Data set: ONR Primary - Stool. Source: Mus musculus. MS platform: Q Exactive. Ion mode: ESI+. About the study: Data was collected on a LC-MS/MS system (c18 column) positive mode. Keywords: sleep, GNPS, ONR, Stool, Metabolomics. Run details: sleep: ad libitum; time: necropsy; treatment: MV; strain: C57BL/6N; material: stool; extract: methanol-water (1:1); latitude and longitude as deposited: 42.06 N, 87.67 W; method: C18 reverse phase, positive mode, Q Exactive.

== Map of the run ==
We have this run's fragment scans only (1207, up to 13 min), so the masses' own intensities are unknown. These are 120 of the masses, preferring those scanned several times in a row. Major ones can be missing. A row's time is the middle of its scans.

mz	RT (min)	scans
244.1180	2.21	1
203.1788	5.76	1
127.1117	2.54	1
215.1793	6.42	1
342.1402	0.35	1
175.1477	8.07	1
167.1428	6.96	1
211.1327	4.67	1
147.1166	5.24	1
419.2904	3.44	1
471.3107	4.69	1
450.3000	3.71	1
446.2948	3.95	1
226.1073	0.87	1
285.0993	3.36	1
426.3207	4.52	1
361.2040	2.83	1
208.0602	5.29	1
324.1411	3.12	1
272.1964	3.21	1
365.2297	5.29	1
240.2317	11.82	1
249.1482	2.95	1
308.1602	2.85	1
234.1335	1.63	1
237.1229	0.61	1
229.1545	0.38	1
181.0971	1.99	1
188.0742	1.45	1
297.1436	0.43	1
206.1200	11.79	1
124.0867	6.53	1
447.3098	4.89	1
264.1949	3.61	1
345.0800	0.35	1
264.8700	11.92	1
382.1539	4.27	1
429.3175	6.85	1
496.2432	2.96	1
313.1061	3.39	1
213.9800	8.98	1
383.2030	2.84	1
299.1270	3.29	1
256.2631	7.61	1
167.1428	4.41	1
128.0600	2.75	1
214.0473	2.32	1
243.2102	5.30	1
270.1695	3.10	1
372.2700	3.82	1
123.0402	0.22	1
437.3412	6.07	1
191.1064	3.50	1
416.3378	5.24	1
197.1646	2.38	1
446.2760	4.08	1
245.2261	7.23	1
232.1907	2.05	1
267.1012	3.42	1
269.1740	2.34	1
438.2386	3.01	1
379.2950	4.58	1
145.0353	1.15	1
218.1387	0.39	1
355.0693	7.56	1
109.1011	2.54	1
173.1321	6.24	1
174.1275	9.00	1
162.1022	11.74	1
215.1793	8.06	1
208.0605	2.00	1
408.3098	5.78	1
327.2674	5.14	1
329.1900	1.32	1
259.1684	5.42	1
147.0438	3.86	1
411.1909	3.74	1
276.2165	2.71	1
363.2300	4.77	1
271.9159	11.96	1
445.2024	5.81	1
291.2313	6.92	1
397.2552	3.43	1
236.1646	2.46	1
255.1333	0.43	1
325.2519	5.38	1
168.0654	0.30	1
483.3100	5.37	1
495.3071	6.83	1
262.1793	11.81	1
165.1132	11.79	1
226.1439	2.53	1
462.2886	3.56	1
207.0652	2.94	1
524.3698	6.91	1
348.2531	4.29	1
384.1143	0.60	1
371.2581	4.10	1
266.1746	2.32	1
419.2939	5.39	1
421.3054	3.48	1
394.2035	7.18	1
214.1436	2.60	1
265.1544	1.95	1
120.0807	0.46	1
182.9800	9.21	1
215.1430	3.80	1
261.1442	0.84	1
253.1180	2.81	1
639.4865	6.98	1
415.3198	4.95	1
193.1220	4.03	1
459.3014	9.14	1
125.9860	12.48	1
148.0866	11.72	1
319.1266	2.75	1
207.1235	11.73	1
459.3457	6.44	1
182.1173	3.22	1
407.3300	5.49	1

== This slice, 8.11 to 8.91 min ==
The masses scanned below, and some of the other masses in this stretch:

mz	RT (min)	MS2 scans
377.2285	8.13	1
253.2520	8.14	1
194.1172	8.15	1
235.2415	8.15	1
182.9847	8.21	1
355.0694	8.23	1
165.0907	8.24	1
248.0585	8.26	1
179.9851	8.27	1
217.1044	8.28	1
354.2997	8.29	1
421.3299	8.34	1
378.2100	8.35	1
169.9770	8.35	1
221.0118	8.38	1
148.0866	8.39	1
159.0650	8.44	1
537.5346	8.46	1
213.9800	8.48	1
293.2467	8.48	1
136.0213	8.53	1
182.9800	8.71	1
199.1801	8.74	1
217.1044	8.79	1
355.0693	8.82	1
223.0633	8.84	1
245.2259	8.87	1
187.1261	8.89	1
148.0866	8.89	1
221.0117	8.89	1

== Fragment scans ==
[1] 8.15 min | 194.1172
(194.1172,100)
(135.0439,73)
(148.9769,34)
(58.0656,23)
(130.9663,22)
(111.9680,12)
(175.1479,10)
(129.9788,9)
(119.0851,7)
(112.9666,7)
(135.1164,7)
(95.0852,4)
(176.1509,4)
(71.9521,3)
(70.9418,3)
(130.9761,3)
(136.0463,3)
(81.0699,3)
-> Tentatively (4-carboxyphenyl)methyl-trimethylazanium, C[N+](C)(C)Cc1ccc(C(=O)O)cc1 (C11H16NO2, [M]+). (p = 0.52).
Assigned peaks: 58.0656 = C3H8N+; 95.0852 = C7H11+ loss of C4H5NO2; 119.0851 = C9H11+ loss of C2H5NO2; 135.0439 = C8H7O2+ loss of C3H9N; 135.1164 = C10H15+ loss of CHNO2; 194.1172 = C11H16NO2+ precursor
Candidates for C11H16NO2 [M]+, with the chance of each: (4-carboxyphenyl)methyl-trimethylazanium, C[N+](C)(C)Cc1ccc(C(=O)O)cc1 0.52; something else 0.48

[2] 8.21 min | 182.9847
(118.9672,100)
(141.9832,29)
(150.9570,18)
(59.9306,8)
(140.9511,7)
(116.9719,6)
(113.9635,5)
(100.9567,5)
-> Reads as inorganic or metal-containing ion. (p = 0.80)

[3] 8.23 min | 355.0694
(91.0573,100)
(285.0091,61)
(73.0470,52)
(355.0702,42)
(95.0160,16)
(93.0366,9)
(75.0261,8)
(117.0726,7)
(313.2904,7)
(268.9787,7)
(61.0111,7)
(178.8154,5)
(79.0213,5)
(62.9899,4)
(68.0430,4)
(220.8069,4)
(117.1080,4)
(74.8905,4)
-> Reads as siloxane background ion. (p = 0.95)

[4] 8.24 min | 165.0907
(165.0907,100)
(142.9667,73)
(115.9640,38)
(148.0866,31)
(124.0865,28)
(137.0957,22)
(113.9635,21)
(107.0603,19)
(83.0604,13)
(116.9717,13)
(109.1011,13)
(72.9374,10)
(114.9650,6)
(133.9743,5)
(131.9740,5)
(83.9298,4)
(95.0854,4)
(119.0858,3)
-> Ion formula C10H13O2+; adduct and structure open. Much of the strong signal is not assigned to this ion.

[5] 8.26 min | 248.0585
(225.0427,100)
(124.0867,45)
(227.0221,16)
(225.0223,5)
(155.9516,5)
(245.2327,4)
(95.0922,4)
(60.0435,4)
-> Reads as siloxane background ion. (p = 0.95)

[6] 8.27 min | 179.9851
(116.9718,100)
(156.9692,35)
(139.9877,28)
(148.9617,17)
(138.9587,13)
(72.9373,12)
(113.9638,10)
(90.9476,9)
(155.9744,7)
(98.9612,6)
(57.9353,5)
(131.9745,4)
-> Reads as iron adduct ion (FeC5H6N3O+). (p = 0.97)

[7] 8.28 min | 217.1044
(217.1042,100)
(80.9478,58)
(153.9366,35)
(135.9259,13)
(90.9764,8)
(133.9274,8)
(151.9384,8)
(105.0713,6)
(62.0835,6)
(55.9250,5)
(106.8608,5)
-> Reads as inorganic or metal-containing ion. (p = 0.80)

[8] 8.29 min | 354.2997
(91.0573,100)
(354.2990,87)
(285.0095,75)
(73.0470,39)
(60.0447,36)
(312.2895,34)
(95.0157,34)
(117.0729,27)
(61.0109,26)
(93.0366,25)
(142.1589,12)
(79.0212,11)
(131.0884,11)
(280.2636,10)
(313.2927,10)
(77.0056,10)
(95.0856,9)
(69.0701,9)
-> Ion formula C21H40NO3+; adduct and structure open. This scan alone may not settle the call. Much of the strong signal is not assigned to this ion.

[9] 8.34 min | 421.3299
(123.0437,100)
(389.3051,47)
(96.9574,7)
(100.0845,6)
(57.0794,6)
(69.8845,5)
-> Ion formula C26H45O4+; adduct and structure open. (p = 0.94).
Assigned peaks: 123.0437 = C7H7O2+; 389.3051 = C25H41O3+ loss of CH4O

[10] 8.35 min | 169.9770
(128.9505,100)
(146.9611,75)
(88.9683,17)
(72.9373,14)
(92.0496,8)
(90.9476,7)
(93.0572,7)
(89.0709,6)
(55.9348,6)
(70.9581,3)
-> Reads as inorganic or metal-containing ion. (p = 0.80)

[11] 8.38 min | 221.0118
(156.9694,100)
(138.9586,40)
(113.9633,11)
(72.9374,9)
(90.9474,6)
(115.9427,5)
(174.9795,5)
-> Reads as inorganic or metal-containing ion. (p = 0.80)

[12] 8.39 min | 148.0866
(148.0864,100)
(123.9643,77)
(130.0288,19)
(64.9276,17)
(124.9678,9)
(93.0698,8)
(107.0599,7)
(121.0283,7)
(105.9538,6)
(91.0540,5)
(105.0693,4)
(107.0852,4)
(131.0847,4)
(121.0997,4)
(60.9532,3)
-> Tentative composition C8H10N3+. Much of the strong signal is not assigned to this ion.

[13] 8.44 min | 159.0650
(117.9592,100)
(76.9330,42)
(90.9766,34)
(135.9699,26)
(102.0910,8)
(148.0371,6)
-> Reads as inorganic or metal-containing ion. This scan alone may not settle the call. (p = 0.78)

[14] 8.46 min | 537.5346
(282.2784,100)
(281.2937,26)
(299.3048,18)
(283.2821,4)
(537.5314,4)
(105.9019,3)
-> [M+H]+ of C34H68N2O2; a weak lead is N-[2-(hexadecanoylamino)ethyl]hexadecanamide, CCCCCCCCCCCCCCCC(=O)NCCNC(=O)CCCCCCCCCCCCCCC or something close to it. (p = 0.68). Class: Fatty Acyls.
Assigned peaks: 281.2937 = C18H37N2+; 282.2784 = C18H36NO+; 299.3048 = C18H39N2O+; 537.5314 = C34H69N2O2+ precursor

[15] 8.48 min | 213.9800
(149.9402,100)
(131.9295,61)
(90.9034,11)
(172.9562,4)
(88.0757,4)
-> Reads as inorganic or metal-containing ion. (p = 0.80)

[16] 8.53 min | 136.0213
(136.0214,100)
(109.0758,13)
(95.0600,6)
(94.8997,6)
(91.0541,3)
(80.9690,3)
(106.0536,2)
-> Reads as inorganic or metal-containing ion. This scan alone may not settle the call. (p = 0.78)

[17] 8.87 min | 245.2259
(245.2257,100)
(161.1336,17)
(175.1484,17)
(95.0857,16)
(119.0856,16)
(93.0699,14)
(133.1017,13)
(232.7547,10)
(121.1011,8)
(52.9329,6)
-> Ion formula C18H29+; adduct and structure open. (p = 1.00).
Assigned peaks: 93.0699 = C7H9+; 95.0857 = C7H11+; 119.0856 = C9H11+; 121.1011 = C9H13+; 133.1017 = C10H13+; 175.1484 = C13H19+ loss of C5H10; 245.2257 = C18H29+ precursor
Candidates for C18H30O [M+H-H2O]+, with the chance of each: 2-octyl-5,6,7,8-tetrahydro-1H-naphthalen-2-ol, CCCCCCCCC1(O)C=CC2=C(CCCC2)C1 0.06; octadeca-3,7,9,12-tetraen-6-ol, CCC=CCC(O)C=CC=CCC=CCCCCC 0.05; CC(C)CCCC(C)C1CC=C2C(=O)CCCC21C 0.03; something else 0.86

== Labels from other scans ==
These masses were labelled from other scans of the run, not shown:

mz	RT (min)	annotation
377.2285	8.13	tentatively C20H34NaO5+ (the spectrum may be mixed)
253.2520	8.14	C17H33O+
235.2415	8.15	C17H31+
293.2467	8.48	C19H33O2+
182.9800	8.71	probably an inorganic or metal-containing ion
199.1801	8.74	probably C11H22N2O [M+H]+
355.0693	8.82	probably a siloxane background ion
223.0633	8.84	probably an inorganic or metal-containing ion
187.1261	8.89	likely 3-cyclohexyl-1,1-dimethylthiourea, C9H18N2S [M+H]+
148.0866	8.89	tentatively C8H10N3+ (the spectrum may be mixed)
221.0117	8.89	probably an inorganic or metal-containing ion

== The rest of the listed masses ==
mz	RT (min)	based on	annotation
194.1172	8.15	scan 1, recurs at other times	tentatively (4-carboxyphenyl)methyl-trimethylazanium, C11H16NO2 [M]+, usually a lab contaminant (perhaps background, or a peak's tail)
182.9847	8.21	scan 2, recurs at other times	probably an inorganic or metal-containing ion (perhaps background, or a peak's tail)
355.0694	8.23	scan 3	probably a siloxane background ion
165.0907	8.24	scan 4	probably C10H13O2+ (the spectrum may be mixed)
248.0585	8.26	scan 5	probably a siloxane background ion
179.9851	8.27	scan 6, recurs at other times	probably an iron adduct ion (perhaps background, or a peak's tail)
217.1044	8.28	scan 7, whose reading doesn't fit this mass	no label
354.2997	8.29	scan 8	probably C21H40NO3+ (the spectrum may be mixed)
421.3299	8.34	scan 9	C26H45O4+
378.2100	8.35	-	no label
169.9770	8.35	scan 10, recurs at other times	probably an inorganic or metal-containing ion (perhaps background, or a peak's tail)
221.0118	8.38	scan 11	probably an inorganic or metal-containing ion
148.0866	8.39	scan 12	tentatively C8H10N3+ (the spectrum may be mixed)
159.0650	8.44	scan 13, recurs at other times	probably an inorganic or metal-containing ion (perhaps background, or a peak's tail)
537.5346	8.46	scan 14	tentatively N-[2-(hexadecanoylamino)ethyl]hexadecanamide or an isomer, C34H68N2O2 [M+H]+, usually a lab contaminant
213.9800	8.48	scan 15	probably an inorganic or metal-containing ion
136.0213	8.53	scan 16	probably an inorganic or metal-containing ion
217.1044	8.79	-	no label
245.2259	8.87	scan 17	C18H29+